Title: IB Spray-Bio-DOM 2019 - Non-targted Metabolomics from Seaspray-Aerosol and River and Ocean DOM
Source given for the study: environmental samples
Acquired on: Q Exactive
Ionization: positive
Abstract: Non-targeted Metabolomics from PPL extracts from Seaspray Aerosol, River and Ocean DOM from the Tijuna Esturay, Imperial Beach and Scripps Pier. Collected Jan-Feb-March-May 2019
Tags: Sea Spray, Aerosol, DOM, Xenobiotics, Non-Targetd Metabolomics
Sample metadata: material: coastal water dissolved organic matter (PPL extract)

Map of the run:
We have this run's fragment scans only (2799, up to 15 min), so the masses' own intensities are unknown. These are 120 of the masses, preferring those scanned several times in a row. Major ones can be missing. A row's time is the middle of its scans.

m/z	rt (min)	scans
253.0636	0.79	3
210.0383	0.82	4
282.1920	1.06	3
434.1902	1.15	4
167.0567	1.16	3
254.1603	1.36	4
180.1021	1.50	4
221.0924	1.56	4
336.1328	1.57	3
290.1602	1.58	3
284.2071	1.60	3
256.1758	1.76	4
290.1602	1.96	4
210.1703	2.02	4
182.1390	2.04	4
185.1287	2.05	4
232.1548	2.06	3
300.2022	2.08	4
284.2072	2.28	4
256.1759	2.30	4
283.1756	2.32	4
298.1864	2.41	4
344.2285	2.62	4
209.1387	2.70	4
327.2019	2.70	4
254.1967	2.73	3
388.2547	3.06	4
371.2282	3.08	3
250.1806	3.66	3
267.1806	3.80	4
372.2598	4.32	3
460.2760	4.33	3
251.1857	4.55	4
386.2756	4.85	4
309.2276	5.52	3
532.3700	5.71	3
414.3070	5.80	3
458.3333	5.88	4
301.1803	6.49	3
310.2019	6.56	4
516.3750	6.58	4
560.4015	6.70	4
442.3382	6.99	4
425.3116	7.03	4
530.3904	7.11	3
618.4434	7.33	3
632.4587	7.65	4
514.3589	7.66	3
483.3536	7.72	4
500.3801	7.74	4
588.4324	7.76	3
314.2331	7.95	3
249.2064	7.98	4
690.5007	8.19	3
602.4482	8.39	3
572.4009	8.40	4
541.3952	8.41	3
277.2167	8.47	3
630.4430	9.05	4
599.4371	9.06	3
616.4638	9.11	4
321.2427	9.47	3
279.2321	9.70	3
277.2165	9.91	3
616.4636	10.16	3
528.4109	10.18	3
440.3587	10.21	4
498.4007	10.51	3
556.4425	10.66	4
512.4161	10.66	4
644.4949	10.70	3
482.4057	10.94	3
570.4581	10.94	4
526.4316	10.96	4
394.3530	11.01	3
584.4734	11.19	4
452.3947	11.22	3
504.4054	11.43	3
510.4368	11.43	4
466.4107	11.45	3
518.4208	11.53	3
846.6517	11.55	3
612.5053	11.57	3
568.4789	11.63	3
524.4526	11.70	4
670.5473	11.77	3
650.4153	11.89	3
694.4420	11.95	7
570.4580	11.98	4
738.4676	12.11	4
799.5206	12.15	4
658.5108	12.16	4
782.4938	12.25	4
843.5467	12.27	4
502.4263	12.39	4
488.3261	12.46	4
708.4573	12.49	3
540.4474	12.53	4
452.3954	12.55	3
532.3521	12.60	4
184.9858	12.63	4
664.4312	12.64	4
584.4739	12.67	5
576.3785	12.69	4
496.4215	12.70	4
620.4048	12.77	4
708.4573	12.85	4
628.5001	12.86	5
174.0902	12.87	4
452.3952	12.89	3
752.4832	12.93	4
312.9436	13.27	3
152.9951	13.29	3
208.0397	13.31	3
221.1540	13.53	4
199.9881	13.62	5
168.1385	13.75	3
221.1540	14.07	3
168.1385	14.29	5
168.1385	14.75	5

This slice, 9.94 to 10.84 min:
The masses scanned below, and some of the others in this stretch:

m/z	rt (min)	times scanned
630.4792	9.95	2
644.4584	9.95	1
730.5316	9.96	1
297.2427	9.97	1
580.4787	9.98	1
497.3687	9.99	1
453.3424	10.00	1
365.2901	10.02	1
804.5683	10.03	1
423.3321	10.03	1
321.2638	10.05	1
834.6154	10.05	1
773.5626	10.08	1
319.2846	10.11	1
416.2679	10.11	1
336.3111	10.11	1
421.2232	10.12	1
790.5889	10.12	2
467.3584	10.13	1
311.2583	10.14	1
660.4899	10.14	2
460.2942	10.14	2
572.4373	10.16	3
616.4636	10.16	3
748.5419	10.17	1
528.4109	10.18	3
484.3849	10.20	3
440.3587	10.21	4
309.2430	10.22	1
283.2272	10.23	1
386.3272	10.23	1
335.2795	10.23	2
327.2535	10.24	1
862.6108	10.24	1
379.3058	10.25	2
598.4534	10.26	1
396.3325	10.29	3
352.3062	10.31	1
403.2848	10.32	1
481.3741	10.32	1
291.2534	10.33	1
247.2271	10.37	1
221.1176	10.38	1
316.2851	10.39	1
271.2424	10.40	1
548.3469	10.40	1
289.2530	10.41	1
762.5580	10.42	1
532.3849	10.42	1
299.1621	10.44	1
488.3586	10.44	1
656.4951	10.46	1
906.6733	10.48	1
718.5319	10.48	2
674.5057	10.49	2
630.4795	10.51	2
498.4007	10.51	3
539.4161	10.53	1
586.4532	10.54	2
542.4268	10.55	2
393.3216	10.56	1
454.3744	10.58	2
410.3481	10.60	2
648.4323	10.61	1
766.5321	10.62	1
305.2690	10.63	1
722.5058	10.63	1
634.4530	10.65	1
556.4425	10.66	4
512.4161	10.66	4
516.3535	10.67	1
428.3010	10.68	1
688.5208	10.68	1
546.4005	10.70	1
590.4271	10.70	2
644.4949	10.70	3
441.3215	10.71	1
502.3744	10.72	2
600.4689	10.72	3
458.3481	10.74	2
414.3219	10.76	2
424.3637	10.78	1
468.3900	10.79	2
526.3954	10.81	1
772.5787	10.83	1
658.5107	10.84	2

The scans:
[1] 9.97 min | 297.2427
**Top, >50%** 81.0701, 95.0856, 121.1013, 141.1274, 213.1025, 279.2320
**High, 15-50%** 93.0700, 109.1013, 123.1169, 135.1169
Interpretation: Ion formula C18H33O3+; adduct and structure open. Confidence 1.00.
Peaks:
  m/z 81.0701 C6H9+
  m/z 93.0700 C7H9+
  m/z 95.0856 C7H11+
  m/z 109.1013 C8H13+
  m/z 121.1013 C9H13+
  m/z 123.1169 C9H15+
  m/z 135.1169 C10H15+
  m/z 141.1274 C9H17O+
  m/z 279.2320 C18H31O2+ (loss of H2O)

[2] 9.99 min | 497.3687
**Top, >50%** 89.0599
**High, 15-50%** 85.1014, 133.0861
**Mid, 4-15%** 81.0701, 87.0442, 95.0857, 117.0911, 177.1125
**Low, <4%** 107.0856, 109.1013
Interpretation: [M+H]+ of C25H52O9; a weak lead is CCCCCCCCCOCCOCCOCCOCCOCCOCCOCCOCCO or something close to it. Confidence 0.50.
Possible structures for C25H52O9 [M+H]+ (probability):
  CCCCCCCCCOCCOCCOCCOCCOCCOCCOCCOCCO: 26%
  other: 74%
Peaks:
  m/z 81.0701 C6H9+
  m/z 85.1014 C6H13+
  m/z 87.0442 C4H7O2+
  m/z 89.0599 C4H9O2+
  m/z 95.0857 C7H11+
  m/z 117.0911 C6H13O2+
  m/z 177.1125 C8H17O4+

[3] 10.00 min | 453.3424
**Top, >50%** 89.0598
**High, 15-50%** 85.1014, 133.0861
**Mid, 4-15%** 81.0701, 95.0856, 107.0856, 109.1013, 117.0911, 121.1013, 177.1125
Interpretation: [M+H]+ of C23H48O8; a weak lead is CCCCCCCCCOCCOCCOCCOCCOCCOCCOCCO or something close to it. Confidence 0.50.
Possible structures for C23H48O8 [M+H]+ (probability):
  CCCCCCCCCOCCOCCOCCOCCOCCOCCOCCO: 20%
  other: 80%
Peaks:
  m/z 81.0701 C6H9+
  m/z 85.1014 C6H13+
  m/z 89.0598 C4H9O2+
  m/z 95.0856 C7H11+
  m/z 107.0856 C8H11+
  m/z 109.1013 C8H13+
  m/z 117.0911 C6H13O2+
  m/z 121.1013 C9H13+
  m/z 177.1125 C8H17O4+

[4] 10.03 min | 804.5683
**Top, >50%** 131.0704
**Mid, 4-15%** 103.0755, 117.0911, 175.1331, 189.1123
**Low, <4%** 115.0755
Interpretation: Ion C39H82NO15+, likely [M+NH4]+ of C39H78O15; structure open. Confidence 0.77.
Possible structures for C39H78O15 [M+NH4]+ (probability):
  CC(O)COC(C)COC(C)COC(C)COC(C)COC(C)COC(C)COC(C)COC(C)COC(C)COC(C)COC(C)COC(C)C(=O)O (in silico): 7%
  CC(O)COC(C)COC(C)COC(C)COC(C)COC(C)COC(C)COC(C)COC(C)COC(C)COC(C)COC(C)COCCC(=O)O: 6%
  other: 87%
Peaks:
  m/z 103.0755 C5H11O2+
  m/z 117.0911 C6H13O2+
  m/z 131.0704 C6H11O3+
  m/z 175.1331 C9H19O3+
  m/z 189.1123 C9H17O4+

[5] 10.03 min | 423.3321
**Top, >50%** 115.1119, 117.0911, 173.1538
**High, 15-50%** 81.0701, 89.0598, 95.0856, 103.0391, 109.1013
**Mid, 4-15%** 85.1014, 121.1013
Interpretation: Ion C22H47O7+, likely [M+H]+ of C22H46O7; structure open. Confidence 0.78.
Possible structures for C22H46O7 [M+H]+ (probability):
  CCCCOCC(C)OCC(C)OCC(C)OCC(C)OCC(C)OCC(C)O: 10%
  CC(C)COC(C)COC(C)COC(C)COC(C)COC(C)COC(C)CO: 7%
  CCCCOC(C)COC(C)COC(C)COC(C)COC(C)COC(C)CO: 6%
  other: 77%
Peaks:
  m/z 81.0701 C6H9+
  m/z 85.1014 C6H13+
  m/z 89.0598 C4H9O2+
  m/z 95.0856 C7H11+
  m/z 103.0391 C4H7O3+
  m/z 109.1013 C8H13+
  m/z 115.1119 C7H15O+
  m/z 117.0911 C6H13O2+
  m/z 121.1013 C9H13+
  m/z 173.1538 C10H21O2+

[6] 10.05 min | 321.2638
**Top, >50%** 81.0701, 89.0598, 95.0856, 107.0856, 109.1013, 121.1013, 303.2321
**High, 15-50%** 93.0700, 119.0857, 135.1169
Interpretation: Ion C17H37O5+, likely [M+H]+ of C17H36O5; structure open. Confidence 0.91. Likely class: Organooxygen compounds. A better scan would help confirm this.
Possible structures for C17H36O5 [M+H]+ (probability):
  2-[2-[2-(2-nonoxyethoxy)ethoxy]ethoxy]ethanol, CCCCCCCCCOCCOCCOCCOCCO: 44%
  2-[2-[2-[2-(7-methyloctoxy)ethoxy]ethoxy]ethoxy]ethanol, CC(C)CCCCCCOCCOCCOCCOCCO: 4%
  2-[2-[2-[2-(2-methyloctoxy)ethoxy]ethoxy]ethoxy]ethanol, CCCCCCC(C)COCCOCCOCCOCCO: 3%
  2-[2-[2-[2-(3-methyloctoxy)ethoxy]ethoxy]ethoxy]ethanol, CCCCCC(C)CCOCCOCCOCCOCCO: 3%
  2-[2-[2-[2-(6-methyloctoxy)ethoxy]ethoxy]ethoxy]ethanol, CCC(C)CCCCCOCCOCCOCCOCCO: 3%
  other: 43%
Peaks:
  m/z 81.0701 C6H9+
  m/z 93.0700 C7H9+
  m/z 95.0856 C7H11+
  m/z 107.0856 C8H11+
  m/z 109.1013 C8H13+
  m/z 119.0857 C9H11+
  m/z 121.1013 C9H13+
  m/z 135.1169 C10H15+

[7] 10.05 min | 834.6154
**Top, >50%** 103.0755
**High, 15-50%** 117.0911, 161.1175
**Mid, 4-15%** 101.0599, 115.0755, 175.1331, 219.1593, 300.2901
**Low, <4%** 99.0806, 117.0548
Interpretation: Best ion formula, uncertain: C41H88NO15+. Confidence 0.69.
Possible structures for C41H84O15 [M+NH4]+ (probability):
  CCOCC(O)COC(C)COC(C)COC(C)COC(C)COC(C)COC(C)COC(C)COC(C)COC(C)COC(C)COC(C)COC(C)CO: 11%
  CC(O)COC(C)COC(C)COC(C)COC(C)COC(C)COC(C)COC(C)COC(C)COC(C)COC(C)COC(C)COC(C)COCCO (in silico): 9%
  CC(CO)OCC(C)OCC(C)OCC(C)OCC(C)OCC(C)OCC(C)OCC(C)OCC(C)OCC(C)OCC(C)OCC(C)OCC(C)OCCO (in silico): 4%
  other: 76%
Peaks:
  m/z 101.0599 C5H9O2+
  m/z 103.0755 C5H11O2+
  m/z 115.0755 C6H11O2+
  m/z 117.0911 C6H13O2+
  m/z 161.1175 C8H17O3+
  m/z 175.1331 C9H19O3+
  m/z 219.1593 C11H23O4+
  m/z 300.2901 C18H38NO2+

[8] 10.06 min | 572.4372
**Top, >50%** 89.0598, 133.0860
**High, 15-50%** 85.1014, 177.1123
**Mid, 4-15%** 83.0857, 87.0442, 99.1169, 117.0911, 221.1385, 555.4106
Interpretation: [M+NH4]+ of C28H58O10; a weak lead is CCCCCCCCCCOCCOCCOCCOCCOCCOCCOCCOCCOCCO or something close to it. Confidence 0.56. Likely class: Organooxygen compounds.
Peaks:
  m/z 83.0857 C6H11+
  m/z 85.1014 C6H13+
  m/z 87.0442 C4H7O2+
  m/z 89.0598 C4H9O2+
  m/z 99.1169 C7H15+
  m/z 117.0911 C6H13O2+
  m/z 177.1123 C8H17O4+
  m/z 221.1385 C10H21O5+
  m/z 555.4106 C28H59O10+ (loss of NH3)

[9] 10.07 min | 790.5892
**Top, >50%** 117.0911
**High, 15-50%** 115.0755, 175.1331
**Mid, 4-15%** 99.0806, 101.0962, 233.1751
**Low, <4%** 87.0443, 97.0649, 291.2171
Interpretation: Likely CC(O)COC(C)COC(C)COC(C)COC(C)COC(C)COC(C)COC(C)COC(C)COC(C)COC(C)COC(C)COC(C)CO (C39H80O14, [M+NH4]+). Confidence 0.76. Likely class: Organooxygen compounds.
Possible structures for C39H80O14 [M+NH4]+ (probability):
  CC(O)COC(C)COC(C)COC(C)COC(C)COC(C)COC(C)COC(C)COC(C)COC(C)COC(C)COC(C)COC(C)CO: 76%
  other: 24%
Peaks:
  m/z 99.0806 C6H11O+
  m/z 101.0962 C6H13O+
  m/z 115.0755 C6H11O2+
  m/z 117.0911 C6H13O2+
  m/z 175.1331 C9H19O3+
  m/z 233.1751 C12H25O4+

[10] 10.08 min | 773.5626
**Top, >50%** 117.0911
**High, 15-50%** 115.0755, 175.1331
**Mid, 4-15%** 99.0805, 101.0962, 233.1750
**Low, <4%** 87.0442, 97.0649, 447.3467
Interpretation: Appears at about the same time as scan 9, and the two masses fit one molecule, C39H80O14, as [M+NH4]+ there and [M+H]+ here. Tentatively CC(O)COC(C)COC(C)COC(C)COC(C)COC(C)COC(C)COC(C)COC(C)COC(C)COC(C)COC(C)COC(C)CO (C39H80O14, [M+H]+). Confidence 0.65. Likely class: Organooxygen compounds.
Possible structures for C39H80O14 [M+H]+ (probability):
  CC(O)COC(C)COC(C)COC(C)COC(C)COC(C)COC(C)COC(C)COC(C)COC(C)COC(C)COC(C)COC(C)CO: 65%
  other: 35%
Peaks:
  m/z 99.0805 C6H11O+
  m/z 101.0962 C6H13O+
  m/z 115.0755 C6H11O2+
  m/z 117.0911 C6H13O2+
  m/z 175.1331 C9H19O3+
  m/z 233.1750 C12H25O4+

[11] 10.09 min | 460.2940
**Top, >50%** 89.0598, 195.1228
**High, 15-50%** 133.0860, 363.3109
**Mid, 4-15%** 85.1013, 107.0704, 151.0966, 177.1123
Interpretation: Likely CCCCCCCCCCCCOCCOCCOCCOCCOS(=O)(=O)O or a close isomer (C20H42O8S, [M+NH4]+). Confidence 0.74. Likely class: Organic sulfuric acids and derivatives.
Peaks:
  m/z 85.1013 C6H13+
  m/z 89.0598 C4H9O2+
  m/z 107.0704 C4H11O3+
  m/z 151.0966 C6H15O4+
  m/z 177.1123 C8H17O4+
  m/z 195.1228 C8H19O5+
  m/z 363.3109 C20H43O5+ (loss of H3NO3S)

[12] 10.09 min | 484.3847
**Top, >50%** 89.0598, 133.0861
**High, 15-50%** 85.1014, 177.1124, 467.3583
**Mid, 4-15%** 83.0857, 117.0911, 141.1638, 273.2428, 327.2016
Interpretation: [M+NH4]+ of C24H50O8; a weak lead is CCCCCCCCCCOCCOCCOCCOCCOCCOCCOCCO or something close to it. Confidence 0.65. Likely class: Organooxygen compounds.
Peaks:
  m/z 83.0857 C6H11+
  m/z 85.1014 C6H13+
  m/z 89.0598 C4H9O2+
  m/z 117.0911 C6H13O2+
  m/z 141.1638 C10H21+
  m/z 177.1124 C8H17O4+
  m/z 327.2016 C14H31O8+
  m/z 467.3583 C24H51O8+ (loss of NH3)

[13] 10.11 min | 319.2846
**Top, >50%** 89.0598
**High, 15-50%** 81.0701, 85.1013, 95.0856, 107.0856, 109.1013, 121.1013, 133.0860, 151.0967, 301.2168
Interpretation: [M+H]+ of C18H38O4; a weak lead is Triethylene Glycol Monododecyl Ether, CCCCCCCCCCCCOCCOCCOCCO or something close to it. Confidence 0.50.
Peaks:
  m/z 81.0701 C6H9+
  m/z 85.1013 C6H13+
  m/z 95.0856 C7H11+
  m/z 107.0856 C8H11+
  m/z 109.1013 C8H13+
  m/z 121.1013 C9H13+
  m/z 151.0967 C6H15O4+

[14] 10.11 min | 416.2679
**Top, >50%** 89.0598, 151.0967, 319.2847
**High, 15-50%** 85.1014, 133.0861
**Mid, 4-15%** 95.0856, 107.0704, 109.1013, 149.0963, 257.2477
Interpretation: [M+NH4]+ of C18H38O7S; a weak lead is 2-[2-(2-dodecoxyethoxy)ethoxy]ethyl hydrogen sulfate, CCCCCCCCCCCCOCCOCCOCCOS(=O)(=O)O or something close to it. Confidence 0.69. Likely class: Organic sulfuric acids and derivatives.
Peaks:
  m/z 85.1014 C6H13+
  m/z 89.0598 C4H9O2+
  m/z 95.0856 C7H11+
  m/z 107.0704 C4H11O3+
  m/z 109.1013 C8H13+
  m/z 149.0963 C10H13O+
  m/z 151.0967 C6H15O4+
  m/z 257.2477 C16H33O2+
  m/z 319.2847 C18H39O4+ (loss of H3NO3S)

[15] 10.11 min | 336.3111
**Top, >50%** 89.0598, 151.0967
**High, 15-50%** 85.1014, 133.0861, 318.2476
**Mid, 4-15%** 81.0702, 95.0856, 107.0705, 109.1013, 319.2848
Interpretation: Comes out with scan 13, and the two masses fit one molecule, C18H38O4, as [M+H]+ there and [M+NH4]+ here. [M+NH4]+ of C18H38O4; a weak lead is Triethylene Glycol Monododecyl Ether, CCCCCCCCCCCCOCCOCCOCCO or something close to it. Confidence 0.50.
Peaks:
  m/z 81.0702 C6H9+
  m/z 85.1014 C6H13+
  m/z 95.0856 C7H11+
  m/z 107.0705 C4H11O3+
  m/z 109.1013 C8H13+
  m/z 151.0967 C6H15O4+
  m/z 319.2848 C18H39O4+ (loss of NH3)

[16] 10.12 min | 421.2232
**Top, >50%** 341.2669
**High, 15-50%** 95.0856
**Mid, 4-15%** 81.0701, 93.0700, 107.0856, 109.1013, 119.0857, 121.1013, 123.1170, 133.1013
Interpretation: Elutes with scan 14, and the two masses fit one molecule, C18H38O7S, as [M+NH4]+ there and [M+Na]+ here. That would make the ion C18H38NaO7S+.
Possible structures for C18H38O7S [M+Na]+ (probability):
  2-[2-(2-dodecoxyethoxy)ethoxy]ethyl hydrogen sulfate, CCCCCCCCCCCCOCCOCCOCCOS(=O)(=O)O: 49%
  other: 51%
Peaks:
  m/z 81.0701 C6H9+
  m/z 93.0700 C7H9+
  m/z 95.0856 C7H11+
  m/z 107.0856 C8H11+
  m/z 109.1013 C8H13+
  m/z 119.0857 C9H11+
  m/z 121.1013 C9H13+
  m/z 123.1170 C9H15+
  m/z 341.2669 C18H38NaO4+ (loss of SO3)

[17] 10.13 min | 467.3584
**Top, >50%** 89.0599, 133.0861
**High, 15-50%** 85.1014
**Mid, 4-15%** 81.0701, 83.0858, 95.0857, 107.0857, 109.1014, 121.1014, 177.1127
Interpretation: Elutes with scan 12, and together they fit one molecule, C24H50O8, as [M+NH4]+ there and [M+H]+ here. The ion is then C24H51O8+.
Peaks:
  m/z 81.0701 C6H9+
  m/z 83.0858 C6H11+
  m/z 85.1014 C6H13+
  m/z 89.0599 C4H9O2+
  m/z 95.0857 C7H11+
  m/z 107.0857 C8H11+
  m/z 109.1014 C8H13+
  m/z 121.1014 C9H13+
  m/z 177.1127 C8H17O4+

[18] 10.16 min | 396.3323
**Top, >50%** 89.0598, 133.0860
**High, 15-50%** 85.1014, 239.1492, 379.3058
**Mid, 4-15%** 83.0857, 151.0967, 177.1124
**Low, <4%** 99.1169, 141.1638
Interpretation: [M+NH4]+ of C20H42O6; a weak lead is 2-[2-[2-[2-(2-decoxyethoxy)ethoxy]ethoxy]ethoxy]ethanol, CCCCCCCCCCOCCOCCOCCOCCOCCO or something close to it. Confidence 0.50. Likely class: Organooxygen compounds.
Peaks:
  m/z 83.0857 C6H11+
  m/z 85.1014 C6H13+
  m/z 89.0598 C4H9O2+
  m/z 151.0967 C6H15O4+
  m/z 177.1124 C8H17O4+
  m/z 239.1492 C10H23O6+
  m/z 379.3058 C20H43O6+ (loss of NH3)

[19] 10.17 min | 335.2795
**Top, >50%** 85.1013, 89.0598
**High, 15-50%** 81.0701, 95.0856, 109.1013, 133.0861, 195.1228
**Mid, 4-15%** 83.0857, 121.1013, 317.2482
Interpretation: Ion C18H39O5+, likely [M+H]+ of C18H38O5; structure open. Confidence 0.93. Likely class: Organooxygen compounds.
Peaks:
  m/z 81.0701 C6H9+
  m/z 83.0857 C6H11+
  m/z 85.1013 C6H13+
  m/z 95.0856 C7H11+
  m/z 109.1013 C8H13+
  m/z 121.1013 C9H13+
  m/z 195.1228 C8H19O5+

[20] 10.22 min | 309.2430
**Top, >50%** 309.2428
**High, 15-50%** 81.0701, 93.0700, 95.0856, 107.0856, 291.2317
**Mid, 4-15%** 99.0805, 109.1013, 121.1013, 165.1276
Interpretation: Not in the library, but it fragments like b-Caryophyllene oxide (C=C1CCC2OC2(C)CCC2C1CC2(C)C) offset by +88.0524 = +C4H8O2. So [M+H]+ of C19H32O3. Treat the relationship as a lead only.
Peaks:
  m/z 81.0701 C6H9+
  m/z 93.0700 C7H9+
  m/z 95.0856 C7H11+
  m/z 107.0856 C8H11+
  m/z 109.1013 C8H13+
  m/z 121.1013 C9H13+
  m/z 165.1276 C11H17O+
  m/z 291.2317 C19H31O2+ (loss of H2O)
  m/z 309.2428 C19H33O3+ precursor

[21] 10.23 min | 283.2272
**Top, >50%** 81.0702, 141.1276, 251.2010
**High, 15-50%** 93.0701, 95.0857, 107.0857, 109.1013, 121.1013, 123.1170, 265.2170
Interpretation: Ion formula C17H31O3+; adduct and structure open. Confidence 0.96.
Peaks:
  m/z 81.0702 C6H9+
  m/z 93.0701 C7H9+
  m/z 95.0857 C7H11+
  m/z 107.0857 C8H11+
  m/z 109.1013 C8H13+
  m/z 121.1013 C9H13+
  m/z 123.1170 C9H15+
  m/z 141.1276 C9H17O+
  m/z 251.2010 C16H27O2+ (loss of CH4O)
  m/z 265.2170 C17H29O2+ (loss of H2O)

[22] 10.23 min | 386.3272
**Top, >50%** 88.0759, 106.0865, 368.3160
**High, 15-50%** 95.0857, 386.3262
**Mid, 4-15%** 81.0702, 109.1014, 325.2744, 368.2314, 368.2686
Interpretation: Ion formula C22H44NO4+; adduct and structure open. Confidence 1.00. Likely class: Fatty Acyls.
Peaks:
  m/z 81.0702 C6H9+
  m/z 88.0759 C4H10NO+
  m/z 95.0857 C7H11+
  m/z 106.0865 C4H12NO2+
  m/z 109.1014 C8H13+
  m/z 325.2744 C20H37O3+ (loss of C2H7NO)
  m/z 368.3160 C22H42NO3+ (loss of H2O)
  m/z 386.3262 C22H44NO4+ precursor

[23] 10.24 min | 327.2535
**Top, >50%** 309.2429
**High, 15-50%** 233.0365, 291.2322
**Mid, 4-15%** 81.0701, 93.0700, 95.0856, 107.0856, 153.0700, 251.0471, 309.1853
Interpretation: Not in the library, but it fragments like FA 18:2;O offset by +30.0106 = +CH2O. Formula C19H34O4, [M+H]+. Treat the relationship as a lead only.
Peaks:
  m/z 81.0701 C6H9+
  m/z 93.0700 C7H9+
  m/z 95.0856 C7H11+
  m/z 107.0856 C8H11+
  m/z 291.2322 C19H31O2+ (loss of 2 H2O)
  m/z 309.2429 C19H33O3+ (loss of H2O)

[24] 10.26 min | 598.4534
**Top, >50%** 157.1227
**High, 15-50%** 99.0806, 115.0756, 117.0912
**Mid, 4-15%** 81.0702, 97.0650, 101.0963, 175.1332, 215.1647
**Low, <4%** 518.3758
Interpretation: Ion C30H64NO10+, likely [M+NH4]+ of C30H60O10; structure open. Confidence 0.91. Likely class: Organooxygen compounds.
Possible structures for C30H60O10 [M+NH4]+ (probability):
  C=CCOCC(C)OCC(C)OCC(C)OCC(C)OCC(C)OCC(C)OCC(C)OCC(C)OCC(C)O (in silico): 16%
  C=CCOC(C)COC(C)COC(C)COC(C)COC(C)COC(C)COC(C)COC(C)COC(C)CO (in silico): 4%
  1,5,9,13,17,21,25,29,33,37-decaoxacyclotetracontane, C1COCCCOCCCOCCCOCCCOCCCOCCCOCCCOCCCOCCCOC1: 3%
  other: 77%
Peaks:
  m/z 81.0702 C6H9+
  m/z 97.0650 C6H9O+
  m/z 99.0806 C6H11O+
  m/z 101.0963 C6H13O+
  m/z 115.0756 C6H11O2+
  m/z 117.0912 C6H13O2+
  m/z 157.1227 C9H17O2+
  m/z 175.1332 C9H19O3+
  m/z 215.1647 C12H23O3+

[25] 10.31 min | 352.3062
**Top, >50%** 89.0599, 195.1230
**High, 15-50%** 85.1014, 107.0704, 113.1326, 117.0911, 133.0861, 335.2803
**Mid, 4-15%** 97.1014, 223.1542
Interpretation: Elutes with scan 19, and the two masses fit one molecule, C18H38O5, as [M+H]+ there and [M+NH4]+ here. That would make the ion C18H42NO5+.
Peaks:
  m/z 85.1014 C6H13+
  m/z 97.1014 C7H13+
  m/z 107.0704 C4H11O3+
  m/z 113.1326 C8H17+
  m/z 117.0911 C6H13O2+
  m/z 195.1230 C8H19O5+
  m/z 223.1542 C10H23O5+
  m/z 335.2803 C18H39O5+ (loss of NH3)

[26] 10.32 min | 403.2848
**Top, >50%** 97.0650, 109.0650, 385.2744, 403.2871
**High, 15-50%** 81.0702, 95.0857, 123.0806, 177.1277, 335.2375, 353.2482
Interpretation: Ion formula C25H39O4+; adduct and structure open. Confidence 1.00. Likely class: Steroids and steroid derivatives.
Peaks:
  m/z 81.0702 C6H9+
  m/z 95.0857 C7H11+
  m/z 97.0650 C6H9O+
  m/z 109.0650 C7H9O+
  m/z 123.0806 C8H11O+
  m/z 177.1277 C12H17O+
  m/z 335.2375 C24H31O+
  m/z 353.2482 C24H33O2+
  m/z 385.2744 C25H37O3+ (loss of H2O)
  m/z 403.2871 C25H39O4+ precursor

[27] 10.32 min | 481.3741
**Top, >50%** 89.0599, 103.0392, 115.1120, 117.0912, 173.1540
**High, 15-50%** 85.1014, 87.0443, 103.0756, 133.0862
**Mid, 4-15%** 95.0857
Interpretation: Ion C25H53O8+, likely [M+H]+ of C25H52O8; structure open. Confidence 0.94. Likely class: Organooxygen compounds.
Possible structures for C25H52O8 [M+H]+ (probability):
  CCCCOCC(C)OCC(C)OCC(C)OCC(C)OCC(C)OCC(C)OCC(C)O: 14%
  other: 86%
Peaks:
  m/z 85.1014 C6H13+
  m/z 87.0443 C4H7O2+
  m/z 89.0599 C4H9O2+
  m/z 95.0857 C7H11+
  m/z 103.0392 C4H7O3+
  m/z 103.0756 C5H11O2+
  m/z 115.1120 C7H15O+
  m/z 117.0912 C6H13O2+
  m/z 173.1540 C10H21O2+

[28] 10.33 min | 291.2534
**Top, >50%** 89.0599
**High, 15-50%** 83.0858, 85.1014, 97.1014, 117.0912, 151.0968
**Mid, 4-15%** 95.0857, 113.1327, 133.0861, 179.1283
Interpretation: Ion C16H35O4+, likely [M+H]+ of C16H34O4; structure open. Confidence 0.97. Likely class: Organooxygen compounds.
Peaks:
  m/z 83.0858 C6H11+
  m/z 85.1014 C6H13+
  m/z 95.0857 C7H11+
  m/z 97.1014 C7H13+
  m/z 113.1327 C8H17+
  m/z 117.0912 C6H13O2+
  m/z 151.0968 C6H15O4+
  m/z 179.1283 C8H19O4+

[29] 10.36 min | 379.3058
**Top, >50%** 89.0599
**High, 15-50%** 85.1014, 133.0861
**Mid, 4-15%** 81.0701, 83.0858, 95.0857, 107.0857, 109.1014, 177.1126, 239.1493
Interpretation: Comes out with scan 18, and together they fit one molecule, C20H42O6, as [M+NH4]+ there and [M+H]+ here. That would make the ion C20H43O6+.
Peaks:
  m/z 81.0701 C6H9+
  m/z 83.0858 C6H11+
  m/z 85.1014 C6H13+
  m/z 89.0599 C4H9O2+
  m/z 95.0857 C7H11+
  m/z 107.0857 C8H11+
  m/z 109.1014 C8H13+
  m/z 177.1126 C8H17O4+
  m/z 239.1493 C10H23O6+

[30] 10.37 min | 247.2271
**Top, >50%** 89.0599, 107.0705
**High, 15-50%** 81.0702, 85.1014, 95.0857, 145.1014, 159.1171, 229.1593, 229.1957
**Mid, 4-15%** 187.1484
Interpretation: Ion C14H31O3+, likely [M+H]+ of C14H30O3; structure open. Confidence 0.95.
Possible structures for C14H30O3 [M+H]+ (probability):
  2-(2-decoxyethoxy)ethanol, CCCCCCCCCCOCCOCCO: 37%
  other: 63%
Peaks:
  m/z 81.0702 C6H9+
  m/z 85.1014 C6H13+
  m/z 95.0857 C7H11+
  m/z 107.0705 C4H11O3+

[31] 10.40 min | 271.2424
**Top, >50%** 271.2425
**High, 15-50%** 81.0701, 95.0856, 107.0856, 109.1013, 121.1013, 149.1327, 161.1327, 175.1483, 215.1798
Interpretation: Ion formula C20H31+; adduct and structure open. Confidence 1.00.
Peaks:
  m/z 81.0701 C6H9+
  m/z 95.0856 C7H11+
  m/z 107.0856 C8H11+
  m/z 109.1013 C8H13+
  m/z 121.1013 C9H13+
  m/z 149.1327 C11H17+
  m/z 161.1327 C12H17+
  m/z 175.1483 C13H19+ (loss of C7H12)
  m/z 215.1798 C16H23+ (loss of C4H8)
  m/z 271.2425 C20H31+ precursor

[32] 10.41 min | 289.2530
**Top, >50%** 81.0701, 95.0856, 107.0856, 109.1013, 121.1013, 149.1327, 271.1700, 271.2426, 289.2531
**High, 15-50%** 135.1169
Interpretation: Ion formula C20H33O+; adduct and structure open. Confidence 1.00.
Peaks:
  m/z 81.0701 C6H9+
  m/z 95.0856 C7H11+
  m/z 107.0856 C8H11+
  m/z 109.1013 C8H13+
  m/z 121.1013 C9H13+
  m/z 135.1169 C10H15+
  m/z 149.1327 C11H17+
  m/z 271.2426 C20H31+ (loss of H2O)
  m/z 289.2531 C20H33O+ precursor

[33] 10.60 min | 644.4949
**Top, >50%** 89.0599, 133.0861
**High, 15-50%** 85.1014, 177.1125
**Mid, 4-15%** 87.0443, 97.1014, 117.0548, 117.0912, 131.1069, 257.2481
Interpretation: Ion formula C32H70NO11+; adduct and structure open. Confidence 0.99. Likely class: Organooxygen compounds.
Peaks:
  m/z 85.1014 C6H13+
  m/z 87.0443 C4H7O2+
  m/z 89.0599 C4H9O2+
  m/z 97.1014 C7H13+
  m/z 117.0548 C5H9O3+
  m/z 117.0912 C6H13O2+
  m/z 131.1069 C7H15O2+
  m/z 177.1125 C8H17O4+
  m/z 257.2481 C16H33O2+

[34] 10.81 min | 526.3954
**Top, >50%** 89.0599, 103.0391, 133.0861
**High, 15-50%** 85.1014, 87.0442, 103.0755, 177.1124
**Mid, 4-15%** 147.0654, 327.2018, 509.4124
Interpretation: Ion C26H56NO9+, likely [M+NH4]+ of C26H52O9; structure open. Confidence 0.97.
Possible structures for C26H52O9 [M+NH4]+ (probability):
  CCCCCCCCCCCCOCCOCCOCCOCCOCCOCCOCC(=O)O: 18%
  other: 82%
Peaks:
  m/z 85.1014 C6H13+
  m/z 87.0442 C4H7O2+
  m/z 89.0599 C4H9O2+
  m/z 103.0391 C4H7O3+
  m/z 103.0755 C5H11O2+
  m/z 147.0654 C6H11O4+
  m/z 177.1124 C8H17O4+
  m/z 327.2018 C14H31O8+

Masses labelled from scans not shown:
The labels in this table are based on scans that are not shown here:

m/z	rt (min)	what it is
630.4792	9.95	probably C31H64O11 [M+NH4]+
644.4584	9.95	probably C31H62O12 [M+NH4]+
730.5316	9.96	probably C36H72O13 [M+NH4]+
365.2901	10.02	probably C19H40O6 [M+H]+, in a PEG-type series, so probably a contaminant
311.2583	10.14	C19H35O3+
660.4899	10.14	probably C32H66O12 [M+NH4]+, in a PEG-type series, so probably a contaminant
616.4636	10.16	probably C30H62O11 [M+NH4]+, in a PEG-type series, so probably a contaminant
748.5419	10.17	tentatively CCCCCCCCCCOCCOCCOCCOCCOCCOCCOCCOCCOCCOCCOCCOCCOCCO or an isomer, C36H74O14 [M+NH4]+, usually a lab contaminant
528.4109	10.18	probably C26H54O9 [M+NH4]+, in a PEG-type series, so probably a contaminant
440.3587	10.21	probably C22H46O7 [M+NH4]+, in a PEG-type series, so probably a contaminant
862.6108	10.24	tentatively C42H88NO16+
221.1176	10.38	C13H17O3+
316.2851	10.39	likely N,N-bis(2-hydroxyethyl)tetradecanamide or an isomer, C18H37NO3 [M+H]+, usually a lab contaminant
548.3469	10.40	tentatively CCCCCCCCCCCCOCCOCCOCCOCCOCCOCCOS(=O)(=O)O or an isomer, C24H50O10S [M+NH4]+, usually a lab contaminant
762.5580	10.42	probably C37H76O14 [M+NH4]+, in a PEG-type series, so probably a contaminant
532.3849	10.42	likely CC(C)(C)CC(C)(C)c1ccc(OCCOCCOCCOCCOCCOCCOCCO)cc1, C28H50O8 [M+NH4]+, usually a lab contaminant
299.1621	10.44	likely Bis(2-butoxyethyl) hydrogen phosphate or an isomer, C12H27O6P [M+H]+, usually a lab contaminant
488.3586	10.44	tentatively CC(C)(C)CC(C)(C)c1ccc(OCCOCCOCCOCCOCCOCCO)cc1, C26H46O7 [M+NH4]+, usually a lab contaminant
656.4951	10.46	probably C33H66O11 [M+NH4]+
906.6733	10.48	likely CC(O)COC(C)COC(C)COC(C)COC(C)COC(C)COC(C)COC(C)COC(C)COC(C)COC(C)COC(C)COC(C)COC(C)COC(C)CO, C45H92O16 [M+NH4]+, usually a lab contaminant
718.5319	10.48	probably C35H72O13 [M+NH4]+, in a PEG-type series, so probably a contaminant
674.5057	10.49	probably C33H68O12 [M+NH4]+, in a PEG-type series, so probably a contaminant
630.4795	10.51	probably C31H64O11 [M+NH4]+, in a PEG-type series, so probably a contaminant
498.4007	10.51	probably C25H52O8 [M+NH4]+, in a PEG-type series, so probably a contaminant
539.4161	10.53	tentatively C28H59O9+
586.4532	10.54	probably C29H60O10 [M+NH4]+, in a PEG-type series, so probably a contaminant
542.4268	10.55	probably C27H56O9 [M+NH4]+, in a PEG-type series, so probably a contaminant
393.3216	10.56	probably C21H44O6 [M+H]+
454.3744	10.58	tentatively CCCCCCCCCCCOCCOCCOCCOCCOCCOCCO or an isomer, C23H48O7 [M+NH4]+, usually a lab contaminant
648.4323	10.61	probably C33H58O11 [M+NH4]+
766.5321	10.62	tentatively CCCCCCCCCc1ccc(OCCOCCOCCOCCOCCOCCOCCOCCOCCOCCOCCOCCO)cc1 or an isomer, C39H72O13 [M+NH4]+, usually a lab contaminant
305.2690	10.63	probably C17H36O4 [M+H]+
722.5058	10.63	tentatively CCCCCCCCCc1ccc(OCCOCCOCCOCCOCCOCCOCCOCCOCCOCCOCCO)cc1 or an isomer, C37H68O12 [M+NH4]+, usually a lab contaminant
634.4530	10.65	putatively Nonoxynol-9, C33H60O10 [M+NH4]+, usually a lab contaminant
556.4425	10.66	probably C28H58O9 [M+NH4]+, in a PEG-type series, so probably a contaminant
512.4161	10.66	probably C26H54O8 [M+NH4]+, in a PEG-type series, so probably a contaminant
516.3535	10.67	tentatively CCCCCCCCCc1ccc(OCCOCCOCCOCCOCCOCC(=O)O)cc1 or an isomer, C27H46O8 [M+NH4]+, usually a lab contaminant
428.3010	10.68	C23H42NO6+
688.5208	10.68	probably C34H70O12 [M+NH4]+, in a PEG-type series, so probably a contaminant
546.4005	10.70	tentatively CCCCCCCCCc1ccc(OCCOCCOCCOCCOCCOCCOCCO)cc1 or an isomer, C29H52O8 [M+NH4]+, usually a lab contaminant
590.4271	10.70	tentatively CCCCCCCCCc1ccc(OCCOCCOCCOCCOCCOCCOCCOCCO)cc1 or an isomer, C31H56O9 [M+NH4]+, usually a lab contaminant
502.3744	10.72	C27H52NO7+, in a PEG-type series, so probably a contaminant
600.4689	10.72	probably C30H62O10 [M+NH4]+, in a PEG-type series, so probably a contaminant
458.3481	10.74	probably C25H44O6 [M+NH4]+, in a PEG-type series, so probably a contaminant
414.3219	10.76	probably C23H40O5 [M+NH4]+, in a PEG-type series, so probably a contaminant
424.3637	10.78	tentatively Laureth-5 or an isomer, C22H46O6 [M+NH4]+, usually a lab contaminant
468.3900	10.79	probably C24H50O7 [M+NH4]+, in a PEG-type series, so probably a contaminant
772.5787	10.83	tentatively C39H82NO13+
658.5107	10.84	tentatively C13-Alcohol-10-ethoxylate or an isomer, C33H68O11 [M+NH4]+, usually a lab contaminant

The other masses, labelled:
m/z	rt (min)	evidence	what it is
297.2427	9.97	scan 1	C18H33O3+
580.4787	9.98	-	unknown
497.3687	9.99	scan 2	tentatively CCCCCCCCCOCCOCCOCCOCCOCCOCCOCCOCCO or an isomer, C25H52O9 [M+H]+, usually a lab contaminant
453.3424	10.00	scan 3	tentatively CCCCCCCCCOCCOCCOCCOCCOCCOCCOCCO or an isomer, C23H48O8 [M+H]+, usually a lab contaminant
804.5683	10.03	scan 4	probably C39H78O15 [M+NH4]+
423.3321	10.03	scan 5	probably C22H46O7 [M+H]+, in a PEG-type series, so probably a contaminant
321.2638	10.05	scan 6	probably C17H36O5 [M+H]+, in a PEG-type series, so probably a contaminant
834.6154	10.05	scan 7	tentatively C41H88NO15+
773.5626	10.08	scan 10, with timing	probably [M+H]+ of the molecule that gives 790.5889 (C39H80O14), usually a lab contaminant
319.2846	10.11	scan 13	tentatively Triethylene Glycol Monododecyl Ether or an isomer, C18H38O4 [M+H]+, usually a lab contaminant
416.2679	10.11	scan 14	tentatively 2-[2-(2-dodecoxyethoxy)ethoxy]ethyl hydrogen sulfate or an isomer, C18H38O7S [M+NH4]+, usually a lab contaminant
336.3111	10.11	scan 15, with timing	probably [M+NH4]+ of the molecule that gives 319.2846 (tentatively Triethylene Glycol Monododecyl Ether or an isomer), usually a lab contaminant
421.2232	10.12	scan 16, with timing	probably [M+Na]+ of the molecule that gives 416.2679 (C18H38O7S), usually a lab contaminant
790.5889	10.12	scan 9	likely CC(O)COC(C)COC(C)COC(C)COC(C)COC(C)COC(C)COC(C)COC(C)COC(C)COC(C)COC(C)COC(C)CO, C39H80O14 [M+NH4]+, usually a lab contaminant
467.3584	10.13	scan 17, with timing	probably [M+H]+ of the molecule that gives 484.3849 (tentatively CCCCCCCCCCOCCOCCOCCOCCOCCOCCOCCO or an isomer), usually a lab contaminant
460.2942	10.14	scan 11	likely CCCCCCCCCCCCOCCOCCOCCOCCOS(=O)(=O)O or an isomer, C20H42O8S [M+NH4]+, usually a lab contaminant
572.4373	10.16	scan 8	tentatively CCCCCCCCCCOCCOCCOCCOCCOCCOCCOCCOCCOCCO or an isomer, C28H58O10 [M+NH4]+, usually a lab contaminant
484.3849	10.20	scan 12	tentatively CCCCCCCCCCOCCOCCOCCOCCOCCOCCOCCO or an isomer, C24H50O8 [M+NH4]+, usually a lab contaminant
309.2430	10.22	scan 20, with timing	probably [M+H-H2O]+ of the molecule that gives 327.2535 (C19H34O4)
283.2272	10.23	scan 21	C17H31O3+
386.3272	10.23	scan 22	C22H44NO4+
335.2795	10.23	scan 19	probably C18H38O5 [M+H]+, in a PEG-type series, so probably a contaminant
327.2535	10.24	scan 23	probably C19H34O4 [M+H]+
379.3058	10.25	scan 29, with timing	probably [M+H]+ of the molecule that gives 396.3325 (C20H42O6), usually a lab contaminant
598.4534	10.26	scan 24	probably C30H60O10 [M+NH4]+
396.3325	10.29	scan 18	tentatively 2-[2-[2-[2-(2-decoxyethoxy)ethoxy]ethoxy]ethoxy]ethanol or an isomer, C20H42O6 [M+NH4]+, usually a lab contaminant
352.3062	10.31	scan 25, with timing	probably [M+NH4]+ of the molecule that gives 335.2795 (C18H38O5), in a PEG-type series, so probably a contaminant
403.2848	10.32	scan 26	C25H39O4+
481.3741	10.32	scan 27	probably C25H52O8 [M+H]+
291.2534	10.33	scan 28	probably C16H34O4 [M+H]+, in a PEG-type series, so probably a contaminant
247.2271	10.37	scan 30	probably C14H30O3 [M+H]+, in a PEG-type series, so probably a contaminant
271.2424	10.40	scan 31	C20H31+
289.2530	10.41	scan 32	C20H33O+
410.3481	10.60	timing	probably [M+NH4]+ of the molecule that gives 393.3216 (C21H44O6)
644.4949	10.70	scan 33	C32H70NO11+, in a PEG-type series, so probably a contaminant
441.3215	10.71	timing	probably [M+H]+ of the molecule that gives 458.3481 (C25H44O6), in a PEG-type series, so probably a contaminant
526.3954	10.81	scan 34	probably C26H52O9 [M+NH4]+

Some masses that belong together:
- At 10.11 min, 2 masses probably come from one molecule, tentatively Triethylene Glycol Monododecyl Ether or an isomer (C18H38O4), usually a lab contaminant: 319.2846 [M+H]+ and 336.3111 [M+NH4]+.
- At 10.11 min, 2 masses probably come from one molecule, tentatively 2-[2-(2-dodecoxyethoxy)ethoxy]ethyl hydrogen sulfate or an isomer (C18H38O7S), usually a lab contaminant: 416.2679 [M+NH4]+ and 421.2232 [M+Na]+.
- At 10.12 min, 2 masses probably come from one molecule, likely CC(O)COC(C)COC(C)COC(C)COC(C)COC(C)COC(C)COC(C)COC(C)COC(C)COC(C)COC(C)COC(C)CO (C39H80O14), usually a lab contaminant: 790.5889 [M+NH4]+ and 773.5626 [M+H]+.
- At 10.20 min, 2 masses probably come from one molecule, tentatively CCCCCCCCCCOCCOCCOCCOCCOCCOCCOCCO or an isomer (C24H50O8), usually a lab contaminant: 484.3849 [M+NH4]+ and 467.3584 [M+H]+.
- At 10.23 min, 2 masses probably come from one molecule, C18H38O5, in a PEG-type series, so probably a contaminant: 335.2795 [M+H]+ and 352.3062 [M+NH4]+.
- At 10.24 min, 2 masses probably come from one molecule, C19H34O4: 327.2535 [M+H]+ and 309.2430 [M+H-H2O]+.
- At 10.29 min, 2 masses probably come from one molecule, tentatively 2-[2-[2-[2-(2-decoxyethoxy)ethoxy]ethoxy]ethoxy]ethanol or an isomer (C20H42O6), usually a lab contaminant: 396.3325 [M+NH4]+ and 379.3058 [M+H]+.
- At 10.56 min, 2 masses probably come from one molecule, C21H44O6: 393.3216 [M+H]+ and 410.3481 [M+NH4]+.
- At 10.74 min, 2 masses probably come from one molecule, C25H44O6, in a PEG-type series, so probably a contaminant: 458.3481 [M+NH4]+ and 441.3215 [M+H]+.